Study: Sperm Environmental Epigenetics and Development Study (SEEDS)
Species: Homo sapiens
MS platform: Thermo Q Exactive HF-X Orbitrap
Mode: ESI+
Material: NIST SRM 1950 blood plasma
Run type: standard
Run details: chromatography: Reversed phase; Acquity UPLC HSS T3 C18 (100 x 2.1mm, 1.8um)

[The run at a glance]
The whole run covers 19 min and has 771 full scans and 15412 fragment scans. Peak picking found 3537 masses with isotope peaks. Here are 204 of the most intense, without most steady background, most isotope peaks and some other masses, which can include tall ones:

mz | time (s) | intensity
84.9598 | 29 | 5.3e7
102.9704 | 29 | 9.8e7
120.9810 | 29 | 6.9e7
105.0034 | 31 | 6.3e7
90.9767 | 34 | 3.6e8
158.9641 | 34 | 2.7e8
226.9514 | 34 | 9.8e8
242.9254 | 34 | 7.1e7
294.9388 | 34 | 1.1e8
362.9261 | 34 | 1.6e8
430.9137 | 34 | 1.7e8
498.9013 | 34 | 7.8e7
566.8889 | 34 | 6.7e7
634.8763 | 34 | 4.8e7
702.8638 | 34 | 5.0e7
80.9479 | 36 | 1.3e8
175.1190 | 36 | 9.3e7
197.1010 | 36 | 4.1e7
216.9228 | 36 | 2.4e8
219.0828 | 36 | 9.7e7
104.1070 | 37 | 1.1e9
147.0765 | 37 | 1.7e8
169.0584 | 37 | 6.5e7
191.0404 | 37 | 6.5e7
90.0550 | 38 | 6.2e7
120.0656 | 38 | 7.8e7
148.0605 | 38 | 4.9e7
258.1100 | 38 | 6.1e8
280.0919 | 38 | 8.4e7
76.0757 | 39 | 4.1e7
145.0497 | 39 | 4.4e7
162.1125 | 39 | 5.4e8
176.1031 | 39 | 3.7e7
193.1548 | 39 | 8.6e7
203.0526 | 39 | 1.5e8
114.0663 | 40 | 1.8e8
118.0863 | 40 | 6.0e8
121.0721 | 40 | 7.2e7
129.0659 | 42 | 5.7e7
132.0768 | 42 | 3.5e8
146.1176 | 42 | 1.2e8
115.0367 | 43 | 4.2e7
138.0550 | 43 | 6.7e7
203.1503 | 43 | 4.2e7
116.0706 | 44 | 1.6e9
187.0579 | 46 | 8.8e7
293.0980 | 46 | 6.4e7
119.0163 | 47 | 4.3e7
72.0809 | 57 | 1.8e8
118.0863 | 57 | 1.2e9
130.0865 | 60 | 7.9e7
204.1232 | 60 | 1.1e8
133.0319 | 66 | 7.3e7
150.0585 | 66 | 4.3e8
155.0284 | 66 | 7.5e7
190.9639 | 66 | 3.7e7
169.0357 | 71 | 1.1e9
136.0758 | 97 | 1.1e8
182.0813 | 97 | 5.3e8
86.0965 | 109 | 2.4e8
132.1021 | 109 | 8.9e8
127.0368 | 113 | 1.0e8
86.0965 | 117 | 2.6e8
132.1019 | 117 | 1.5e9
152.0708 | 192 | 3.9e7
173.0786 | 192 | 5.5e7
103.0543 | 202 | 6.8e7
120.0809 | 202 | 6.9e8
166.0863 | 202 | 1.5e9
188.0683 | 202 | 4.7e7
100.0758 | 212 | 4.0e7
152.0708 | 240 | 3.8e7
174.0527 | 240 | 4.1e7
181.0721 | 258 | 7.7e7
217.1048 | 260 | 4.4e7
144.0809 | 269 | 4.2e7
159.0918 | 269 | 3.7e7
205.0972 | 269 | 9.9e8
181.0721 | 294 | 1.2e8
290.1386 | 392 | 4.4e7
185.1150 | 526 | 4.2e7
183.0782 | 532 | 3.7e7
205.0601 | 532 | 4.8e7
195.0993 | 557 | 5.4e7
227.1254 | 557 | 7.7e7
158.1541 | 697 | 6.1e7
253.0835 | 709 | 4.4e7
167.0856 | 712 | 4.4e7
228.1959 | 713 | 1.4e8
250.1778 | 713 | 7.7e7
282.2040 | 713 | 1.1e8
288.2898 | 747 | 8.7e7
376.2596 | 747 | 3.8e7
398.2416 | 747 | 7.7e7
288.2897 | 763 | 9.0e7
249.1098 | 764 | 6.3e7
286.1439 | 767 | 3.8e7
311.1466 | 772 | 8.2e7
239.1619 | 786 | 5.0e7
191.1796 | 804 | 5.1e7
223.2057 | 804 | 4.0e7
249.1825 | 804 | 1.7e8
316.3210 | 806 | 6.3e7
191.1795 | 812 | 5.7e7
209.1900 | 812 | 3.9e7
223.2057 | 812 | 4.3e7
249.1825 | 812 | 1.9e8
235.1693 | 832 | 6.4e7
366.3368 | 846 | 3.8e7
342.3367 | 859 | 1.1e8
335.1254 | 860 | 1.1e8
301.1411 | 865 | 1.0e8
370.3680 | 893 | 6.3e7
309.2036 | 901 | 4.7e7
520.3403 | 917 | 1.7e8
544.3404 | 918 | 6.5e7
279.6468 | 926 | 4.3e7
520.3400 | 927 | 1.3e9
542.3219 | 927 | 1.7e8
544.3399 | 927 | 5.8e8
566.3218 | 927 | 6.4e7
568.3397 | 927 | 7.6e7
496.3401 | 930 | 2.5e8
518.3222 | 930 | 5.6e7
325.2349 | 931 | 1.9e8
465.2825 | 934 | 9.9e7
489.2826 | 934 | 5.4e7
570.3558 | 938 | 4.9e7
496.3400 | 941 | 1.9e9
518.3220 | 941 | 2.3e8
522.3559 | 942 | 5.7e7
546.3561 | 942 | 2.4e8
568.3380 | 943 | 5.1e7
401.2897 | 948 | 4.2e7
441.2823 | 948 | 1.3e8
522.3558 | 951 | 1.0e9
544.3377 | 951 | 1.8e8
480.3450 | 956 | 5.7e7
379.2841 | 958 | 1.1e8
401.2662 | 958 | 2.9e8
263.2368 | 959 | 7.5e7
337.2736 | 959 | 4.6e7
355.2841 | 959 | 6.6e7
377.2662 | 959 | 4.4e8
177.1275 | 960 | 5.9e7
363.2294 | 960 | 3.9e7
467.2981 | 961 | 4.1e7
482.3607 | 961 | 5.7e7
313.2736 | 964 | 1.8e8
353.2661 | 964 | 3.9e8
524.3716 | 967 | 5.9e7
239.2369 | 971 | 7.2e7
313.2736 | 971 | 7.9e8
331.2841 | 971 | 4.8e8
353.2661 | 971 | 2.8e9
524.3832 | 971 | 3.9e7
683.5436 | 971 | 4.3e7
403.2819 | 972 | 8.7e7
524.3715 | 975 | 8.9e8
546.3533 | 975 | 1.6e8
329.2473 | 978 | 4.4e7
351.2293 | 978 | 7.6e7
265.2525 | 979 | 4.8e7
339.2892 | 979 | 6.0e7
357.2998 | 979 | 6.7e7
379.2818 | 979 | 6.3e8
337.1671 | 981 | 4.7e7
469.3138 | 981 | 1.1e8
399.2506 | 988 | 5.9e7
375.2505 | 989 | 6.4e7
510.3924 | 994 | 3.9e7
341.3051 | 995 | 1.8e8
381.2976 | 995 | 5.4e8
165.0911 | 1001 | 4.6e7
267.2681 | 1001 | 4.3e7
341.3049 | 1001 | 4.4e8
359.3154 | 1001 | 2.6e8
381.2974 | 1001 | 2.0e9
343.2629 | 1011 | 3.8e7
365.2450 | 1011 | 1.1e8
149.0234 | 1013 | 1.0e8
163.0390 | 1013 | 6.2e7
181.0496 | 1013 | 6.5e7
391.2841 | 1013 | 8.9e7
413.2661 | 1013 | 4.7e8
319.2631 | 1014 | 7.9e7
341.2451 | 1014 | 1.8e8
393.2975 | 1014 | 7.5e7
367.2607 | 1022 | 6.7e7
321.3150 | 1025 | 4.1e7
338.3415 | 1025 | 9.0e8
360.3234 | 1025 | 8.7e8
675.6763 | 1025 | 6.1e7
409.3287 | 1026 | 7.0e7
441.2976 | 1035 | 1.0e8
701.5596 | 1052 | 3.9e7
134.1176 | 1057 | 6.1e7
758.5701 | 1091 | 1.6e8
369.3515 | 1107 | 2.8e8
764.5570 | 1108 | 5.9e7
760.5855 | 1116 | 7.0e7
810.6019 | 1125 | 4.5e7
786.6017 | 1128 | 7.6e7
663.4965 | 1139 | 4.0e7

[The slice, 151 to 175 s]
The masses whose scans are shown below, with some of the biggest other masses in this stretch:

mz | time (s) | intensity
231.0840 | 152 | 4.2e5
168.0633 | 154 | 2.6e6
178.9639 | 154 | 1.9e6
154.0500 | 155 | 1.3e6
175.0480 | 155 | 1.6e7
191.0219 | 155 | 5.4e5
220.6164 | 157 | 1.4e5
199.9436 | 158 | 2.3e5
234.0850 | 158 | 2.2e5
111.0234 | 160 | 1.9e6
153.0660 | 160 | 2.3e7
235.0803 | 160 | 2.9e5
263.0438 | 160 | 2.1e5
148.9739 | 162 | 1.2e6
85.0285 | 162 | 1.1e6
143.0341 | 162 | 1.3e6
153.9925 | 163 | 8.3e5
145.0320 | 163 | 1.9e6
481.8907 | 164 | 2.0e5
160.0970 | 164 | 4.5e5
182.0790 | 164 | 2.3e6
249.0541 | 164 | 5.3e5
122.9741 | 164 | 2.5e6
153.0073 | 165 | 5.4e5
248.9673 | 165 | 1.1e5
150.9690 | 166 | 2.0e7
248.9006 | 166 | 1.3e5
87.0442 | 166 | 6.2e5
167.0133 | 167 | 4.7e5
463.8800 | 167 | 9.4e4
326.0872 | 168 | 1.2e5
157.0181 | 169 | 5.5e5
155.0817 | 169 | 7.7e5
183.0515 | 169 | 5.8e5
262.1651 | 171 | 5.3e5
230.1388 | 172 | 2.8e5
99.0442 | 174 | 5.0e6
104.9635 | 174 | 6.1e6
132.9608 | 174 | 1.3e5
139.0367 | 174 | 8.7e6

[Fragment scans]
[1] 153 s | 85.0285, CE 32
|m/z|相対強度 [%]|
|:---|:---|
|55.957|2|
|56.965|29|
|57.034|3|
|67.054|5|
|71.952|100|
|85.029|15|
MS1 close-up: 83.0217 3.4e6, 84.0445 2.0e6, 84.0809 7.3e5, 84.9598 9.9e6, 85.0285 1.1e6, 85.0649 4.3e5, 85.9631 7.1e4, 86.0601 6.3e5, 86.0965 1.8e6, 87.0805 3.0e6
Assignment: Ion formula probably C4H5O2+. Another ion of the same compound would help confirm this. The spectrum may be mixed.

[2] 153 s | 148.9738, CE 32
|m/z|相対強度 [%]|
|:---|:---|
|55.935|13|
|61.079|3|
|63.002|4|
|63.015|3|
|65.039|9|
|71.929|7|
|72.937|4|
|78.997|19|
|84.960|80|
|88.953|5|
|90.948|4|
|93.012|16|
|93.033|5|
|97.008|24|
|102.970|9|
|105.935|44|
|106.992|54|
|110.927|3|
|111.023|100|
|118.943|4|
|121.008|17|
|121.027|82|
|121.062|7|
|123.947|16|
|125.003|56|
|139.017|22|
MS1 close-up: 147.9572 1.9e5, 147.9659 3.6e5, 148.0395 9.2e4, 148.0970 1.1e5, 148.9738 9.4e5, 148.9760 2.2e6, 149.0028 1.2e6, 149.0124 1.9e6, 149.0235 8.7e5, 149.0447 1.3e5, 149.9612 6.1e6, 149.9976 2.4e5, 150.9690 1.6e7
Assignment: No annotation. The spectrum may be mixed.

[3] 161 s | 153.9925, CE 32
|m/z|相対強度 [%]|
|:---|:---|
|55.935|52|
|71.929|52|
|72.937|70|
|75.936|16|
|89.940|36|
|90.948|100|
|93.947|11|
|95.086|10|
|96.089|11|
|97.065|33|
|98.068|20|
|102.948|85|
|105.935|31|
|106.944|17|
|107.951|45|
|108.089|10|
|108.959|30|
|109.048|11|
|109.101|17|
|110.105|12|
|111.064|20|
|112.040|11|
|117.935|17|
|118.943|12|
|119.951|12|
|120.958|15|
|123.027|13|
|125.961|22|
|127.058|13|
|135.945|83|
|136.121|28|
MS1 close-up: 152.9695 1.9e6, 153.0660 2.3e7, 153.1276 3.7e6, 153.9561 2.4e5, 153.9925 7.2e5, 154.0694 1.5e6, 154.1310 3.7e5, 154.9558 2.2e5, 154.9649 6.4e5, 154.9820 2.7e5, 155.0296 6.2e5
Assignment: Reads as inorganic or metal-containing ion. Confidence 0.80. The spectrum may be mixed.

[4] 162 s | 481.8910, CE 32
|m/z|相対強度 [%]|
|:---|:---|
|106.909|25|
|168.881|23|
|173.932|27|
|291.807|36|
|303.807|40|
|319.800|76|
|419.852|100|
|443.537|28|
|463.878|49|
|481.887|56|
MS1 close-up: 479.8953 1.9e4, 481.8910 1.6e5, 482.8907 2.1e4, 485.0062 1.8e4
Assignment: Reads as inorganic or metal-containing ion. Confidence 0.80.

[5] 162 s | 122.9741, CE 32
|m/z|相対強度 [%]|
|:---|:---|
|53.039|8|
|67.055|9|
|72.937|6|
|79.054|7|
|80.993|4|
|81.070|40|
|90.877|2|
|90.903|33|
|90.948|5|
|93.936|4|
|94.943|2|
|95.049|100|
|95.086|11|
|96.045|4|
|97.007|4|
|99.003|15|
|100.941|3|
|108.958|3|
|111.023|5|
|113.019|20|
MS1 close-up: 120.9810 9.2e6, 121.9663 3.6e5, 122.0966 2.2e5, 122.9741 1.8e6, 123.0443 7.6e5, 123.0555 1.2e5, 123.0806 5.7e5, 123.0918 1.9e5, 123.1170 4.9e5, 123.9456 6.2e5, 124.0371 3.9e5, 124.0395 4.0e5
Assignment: Not annotated. The spectrum may be mixed.

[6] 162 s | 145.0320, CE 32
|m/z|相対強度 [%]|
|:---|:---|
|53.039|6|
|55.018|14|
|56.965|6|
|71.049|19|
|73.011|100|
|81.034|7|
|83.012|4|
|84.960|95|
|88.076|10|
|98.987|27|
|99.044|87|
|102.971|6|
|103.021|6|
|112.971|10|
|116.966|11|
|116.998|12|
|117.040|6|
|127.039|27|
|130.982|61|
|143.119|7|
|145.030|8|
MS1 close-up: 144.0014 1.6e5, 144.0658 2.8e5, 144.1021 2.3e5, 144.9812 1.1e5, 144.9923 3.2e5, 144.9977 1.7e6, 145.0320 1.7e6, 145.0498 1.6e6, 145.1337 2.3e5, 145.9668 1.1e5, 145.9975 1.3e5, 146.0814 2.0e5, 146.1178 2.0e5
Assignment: Composition C6H9O2S+; not identified further. Another ion of the same compound would help confirm this. The spectrum may be mixed.

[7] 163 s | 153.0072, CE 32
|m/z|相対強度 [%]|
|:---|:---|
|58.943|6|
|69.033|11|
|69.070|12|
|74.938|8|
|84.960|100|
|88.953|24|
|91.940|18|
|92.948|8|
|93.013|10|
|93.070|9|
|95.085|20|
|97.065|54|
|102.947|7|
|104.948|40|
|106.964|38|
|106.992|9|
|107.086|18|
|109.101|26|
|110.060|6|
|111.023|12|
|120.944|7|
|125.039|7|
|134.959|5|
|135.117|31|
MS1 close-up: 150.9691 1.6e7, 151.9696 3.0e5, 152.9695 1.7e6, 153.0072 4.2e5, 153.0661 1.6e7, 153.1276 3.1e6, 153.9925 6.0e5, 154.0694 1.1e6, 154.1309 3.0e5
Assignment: No annotation. The spectrum may be mixed.

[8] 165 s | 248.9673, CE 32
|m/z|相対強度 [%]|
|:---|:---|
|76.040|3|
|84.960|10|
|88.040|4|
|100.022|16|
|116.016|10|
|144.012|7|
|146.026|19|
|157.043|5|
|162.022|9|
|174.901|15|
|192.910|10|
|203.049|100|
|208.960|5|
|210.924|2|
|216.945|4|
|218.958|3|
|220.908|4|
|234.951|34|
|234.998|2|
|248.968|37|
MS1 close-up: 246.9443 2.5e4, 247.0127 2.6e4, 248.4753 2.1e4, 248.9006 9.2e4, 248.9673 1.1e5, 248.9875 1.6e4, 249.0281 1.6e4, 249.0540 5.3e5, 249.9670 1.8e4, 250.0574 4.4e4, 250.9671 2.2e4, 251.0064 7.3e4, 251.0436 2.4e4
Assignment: Reads as inorganic or metal-containing ion. Confidence 0.80. The spectrum may be mixed.

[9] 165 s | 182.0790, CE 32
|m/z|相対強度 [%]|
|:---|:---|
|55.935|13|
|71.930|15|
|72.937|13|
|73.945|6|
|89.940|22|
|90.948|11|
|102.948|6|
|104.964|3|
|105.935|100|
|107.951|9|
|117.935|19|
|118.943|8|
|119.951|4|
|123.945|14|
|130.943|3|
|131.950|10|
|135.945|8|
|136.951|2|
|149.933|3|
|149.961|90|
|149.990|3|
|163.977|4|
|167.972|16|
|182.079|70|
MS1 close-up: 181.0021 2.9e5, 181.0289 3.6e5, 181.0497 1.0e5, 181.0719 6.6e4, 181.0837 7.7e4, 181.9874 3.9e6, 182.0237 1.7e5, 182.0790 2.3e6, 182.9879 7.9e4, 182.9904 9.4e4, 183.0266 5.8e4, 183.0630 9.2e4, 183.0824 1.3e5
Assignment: Reads as inorganic or metal-containing ion. Confidence 0.80. The spectrum may be mixed.

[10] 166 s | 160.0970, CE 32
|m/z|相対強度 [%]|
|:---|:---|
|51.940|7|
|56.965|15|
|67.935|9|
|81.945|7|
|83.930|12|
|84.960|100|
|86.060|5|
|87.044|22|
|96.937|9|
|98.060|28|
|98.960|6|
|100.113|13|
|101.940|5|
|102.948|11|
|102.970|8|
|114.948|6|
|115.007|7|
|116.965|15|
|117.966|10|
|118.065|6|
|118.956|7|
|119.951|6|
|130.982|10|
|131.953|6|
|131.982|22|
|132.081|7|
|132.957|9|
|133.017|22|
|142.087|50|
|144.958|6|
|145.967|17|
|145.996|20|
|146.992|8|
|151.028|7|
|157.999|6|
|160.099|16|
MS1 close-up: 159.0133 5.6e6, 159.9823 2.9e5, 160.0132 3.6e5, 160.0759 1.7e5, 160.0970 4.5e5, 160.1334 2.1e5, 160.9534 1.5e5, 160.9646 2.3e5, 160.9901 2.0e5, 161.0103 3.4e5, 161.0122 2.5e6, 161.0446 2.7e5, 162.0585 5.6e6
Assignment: Ion formula probably C7H14NO3+. The call may need more than this one scan. The spectrum may be mixed.

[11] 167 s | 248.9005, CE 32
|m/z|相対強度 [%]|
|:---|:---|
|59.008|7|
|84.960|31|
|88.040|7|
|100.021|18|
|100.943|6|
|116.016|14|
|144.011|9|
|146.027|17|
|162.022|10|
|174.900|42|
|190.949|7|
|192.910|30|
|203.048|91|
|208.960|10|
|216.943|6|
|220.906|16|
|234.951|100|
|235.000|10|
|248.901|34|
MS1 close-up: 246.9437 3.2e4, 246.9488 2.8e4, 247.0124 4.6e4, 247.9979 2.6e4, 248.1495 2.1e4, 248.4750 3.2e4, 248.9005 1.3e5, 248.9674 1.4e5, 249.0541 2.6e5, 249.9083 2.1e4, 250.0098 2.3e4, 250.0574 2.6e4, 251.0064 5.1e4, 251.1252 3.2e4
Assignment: Reads as inorganic or metal-containing ion. Confidence 0.80. The spectrum may be mixed.

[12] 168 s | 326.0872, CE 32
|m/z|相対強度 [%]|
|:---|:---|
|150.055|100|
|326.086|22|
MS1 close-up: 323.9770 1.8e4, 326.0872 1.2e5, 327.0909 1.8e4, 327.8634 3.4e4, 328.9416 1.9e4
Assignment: Ion formula probably C14H16NO8+. Confidence 0.88.
Peaks:
- m/z 326.086 precursor
- m/z 150.055 C8H8NO2+
Chance of each structure for C14H15NO8 [M+H]+:
- Dihyroxy-1H-indole glucuronide I, O=C(O)C1OC(Oc2cc3[nH]ccc3cc2O)C(O)C(O)C1O, p=12%
- other, p=88%

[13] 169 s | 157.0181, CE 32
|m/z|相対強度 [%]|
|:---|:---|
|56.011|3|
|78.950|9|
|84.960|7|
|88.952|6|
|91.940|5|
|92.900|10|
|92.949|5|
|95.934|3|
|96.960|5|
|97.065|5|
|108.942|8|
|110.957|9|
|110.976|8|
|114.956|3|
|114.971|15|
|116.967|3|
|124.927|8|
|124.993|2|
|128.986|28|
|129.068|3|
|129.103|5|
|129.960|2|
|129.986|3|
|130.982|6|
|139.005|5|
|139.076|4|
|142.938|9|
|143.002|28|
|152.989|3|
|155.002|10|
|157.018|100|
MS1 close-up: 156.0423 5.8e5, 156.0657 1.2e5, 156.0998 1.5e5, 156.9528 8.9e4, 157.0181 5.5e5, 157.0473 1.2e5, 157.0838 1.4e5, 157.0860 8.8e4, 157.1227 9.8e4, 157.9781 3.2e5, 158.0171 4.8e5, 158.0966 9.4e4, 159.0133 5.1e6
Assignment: Reads as inorganic or metal-containing ion. Confidence 0.80. The spectrum may be mixed.

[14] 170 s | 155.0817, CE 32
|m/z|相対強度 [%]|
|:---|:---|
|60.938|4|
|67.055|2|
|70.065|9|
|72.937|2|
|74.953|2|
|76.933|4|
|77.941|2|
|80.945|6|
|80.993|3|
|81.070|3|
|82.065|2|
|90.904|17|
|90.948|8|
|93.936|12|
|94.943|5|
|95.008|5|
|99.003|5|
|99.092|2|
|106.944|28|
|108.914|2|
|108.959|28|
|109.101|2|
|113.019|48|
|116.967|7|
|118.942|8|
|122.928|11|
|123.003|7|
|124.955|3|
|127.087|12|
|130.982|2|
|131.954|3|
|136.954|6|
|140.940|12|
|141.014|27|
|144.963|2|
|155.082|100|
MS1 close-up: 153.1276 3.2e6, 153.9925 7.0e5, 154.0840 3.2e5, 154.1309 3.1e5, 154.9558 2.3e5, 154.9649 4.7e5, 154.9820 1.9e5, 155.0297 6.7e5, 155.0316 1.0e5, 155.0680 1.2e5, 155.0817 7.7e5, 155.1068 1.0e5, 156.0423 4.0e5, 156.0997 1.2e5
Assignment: Composition C7H11N2O2+; not identified further. Another ion of the same compound would help confirm this. Some main peaks are unassigned, so the spectrum may be mixed. The spectrum may be mixed.

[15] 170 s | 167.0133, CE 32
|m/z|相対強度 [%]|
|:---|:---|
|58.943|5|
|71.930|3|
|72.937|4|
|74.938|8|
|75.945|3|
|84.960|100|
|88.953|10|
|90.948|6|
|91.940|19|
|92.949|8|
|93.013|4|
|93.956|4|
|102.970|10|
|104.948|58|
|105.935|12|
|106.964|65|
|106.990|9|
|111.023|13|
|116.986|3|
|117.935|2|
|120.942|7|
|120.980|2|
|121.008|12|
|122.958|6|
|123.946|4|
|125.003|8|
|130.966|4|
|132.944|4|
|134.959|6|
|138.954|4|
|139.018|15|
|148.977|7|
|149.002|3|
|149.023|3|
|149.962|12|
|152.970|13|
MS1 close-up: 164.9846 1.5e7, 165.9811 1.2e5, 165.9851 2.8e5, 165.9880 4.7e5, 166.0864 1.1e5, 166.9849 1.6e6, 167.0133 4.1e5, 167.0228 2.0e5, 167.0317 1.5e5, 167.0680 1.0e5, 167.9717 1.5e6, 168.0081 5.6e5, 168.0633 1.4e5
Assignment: Reads as inorganic or metal-containing ion. Confidence 0.65. The spectrum may be mixed.

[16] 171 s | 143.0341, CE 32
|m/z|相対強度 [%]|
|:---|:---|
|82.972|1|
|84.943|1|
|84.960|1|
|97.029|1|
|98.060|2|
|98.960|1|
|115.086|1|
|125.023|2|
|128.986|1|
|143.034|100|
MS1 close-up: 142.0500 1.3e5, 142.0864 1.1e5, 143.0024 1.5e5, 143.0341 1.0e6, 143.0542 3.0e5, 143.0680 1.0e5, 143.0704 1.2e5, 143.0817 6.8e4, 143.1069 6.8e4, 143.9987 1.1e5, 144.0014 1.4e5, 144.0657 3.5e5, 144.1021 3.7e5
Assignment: Ion C6H7O4+, likely [M+H]+ of C6H6O4; structure open. The spectrum may be mixed.

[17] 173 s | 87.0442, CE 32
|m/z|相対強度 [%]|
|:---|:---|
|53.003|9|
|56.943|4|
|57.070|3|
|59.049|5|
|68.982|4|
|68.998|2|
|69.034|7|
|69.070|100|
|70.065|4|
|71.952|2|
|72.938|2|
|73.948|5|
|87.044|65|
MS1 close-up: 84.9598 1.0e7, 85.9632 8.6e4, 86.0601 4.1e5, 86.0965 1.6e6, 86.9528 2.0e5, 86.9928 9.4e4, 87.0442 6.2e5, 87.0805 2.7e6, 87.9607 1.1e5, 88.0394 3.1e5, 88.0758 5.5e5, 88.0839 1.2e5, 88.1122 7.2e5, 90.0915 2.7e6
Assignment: Ion formula probably C4H7O2+. The call may need more than this one scan. Some main peaks are unassigned, so the spectrum may be mixed. The spectrum may be mixed.

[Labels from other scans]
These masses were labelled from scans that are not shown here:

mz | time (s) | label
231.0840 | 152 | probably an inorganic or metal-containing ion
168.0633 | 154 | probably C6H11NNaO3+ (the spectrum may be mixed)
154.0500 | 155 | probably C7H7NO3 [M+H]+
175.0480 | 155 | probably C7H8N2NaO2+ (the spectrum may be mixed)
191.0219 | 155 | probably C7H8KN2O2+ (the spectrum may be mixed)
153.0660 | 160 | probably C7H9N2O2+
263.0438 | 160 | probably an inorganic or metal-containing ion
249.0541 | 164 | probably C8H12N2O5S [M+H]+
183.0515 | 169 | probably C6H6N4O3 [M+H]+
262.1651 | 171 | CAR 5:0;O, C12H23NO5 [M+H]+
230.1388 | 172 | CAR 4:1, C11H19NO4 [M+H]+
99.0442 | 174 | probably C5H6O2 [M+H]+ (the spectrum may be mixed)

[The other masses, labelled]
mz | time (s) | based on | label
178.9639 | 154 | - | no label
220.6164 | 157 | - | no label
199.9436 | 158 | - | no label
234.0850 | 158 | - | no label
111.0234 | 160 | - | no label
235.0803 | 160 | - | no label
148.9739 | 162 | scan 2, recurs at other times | no label (perhaps background, or a peak's tail)
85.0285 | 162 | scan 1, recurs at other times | tentatively C4H5O2+ (the spectrum may be mixed) (perhaps background, or a peak's tail)
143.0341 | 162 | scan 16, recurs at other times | probably C6H6O4 [M+H]+ (the spectrum may be mixed) (perhaps background, or a peak's tail)
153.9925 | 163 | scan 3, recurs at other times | probably an inorganic or metal-containing ion (perhaps background, or a peak's tail)
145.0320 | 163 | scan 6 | probably C6H9O2S+ (the spectrum may be mixed)
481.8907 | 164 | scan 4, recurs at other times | probably an inorganic or metal-containing ion (perhaps background, or a peak's tail)
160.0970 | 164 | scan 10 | tentatively C7H14NO3+ (the spectrum may be mixed)
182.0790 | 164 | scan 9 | probably an inorganic or metal-containing ion
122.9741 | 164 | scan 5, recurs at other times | no label (perhaps background, or a peak's tail)
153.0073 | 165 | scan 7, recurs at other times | no label (perhaps background, or a peak's tail)
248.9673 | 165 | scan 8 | probably an inorganic or metal-containing ion
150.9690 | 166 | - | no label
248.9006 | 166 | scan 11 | probably an inorganic or metal-containing ion
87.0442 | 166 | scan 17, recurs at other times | tentatively C4H7O2+ (the spectrum may be mixed) (perhaps background, or a peak's tail)
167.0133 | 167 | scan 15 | probably an inorganic or metal-containing ion
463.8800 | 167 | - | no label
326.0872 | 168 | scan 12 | tentatively C14H16NO8+
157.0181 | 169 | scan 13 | probably an inorganic or metal-containing ion
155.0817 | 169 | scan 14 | probably C7H11N2O2+ (the spectrum may be mixed)
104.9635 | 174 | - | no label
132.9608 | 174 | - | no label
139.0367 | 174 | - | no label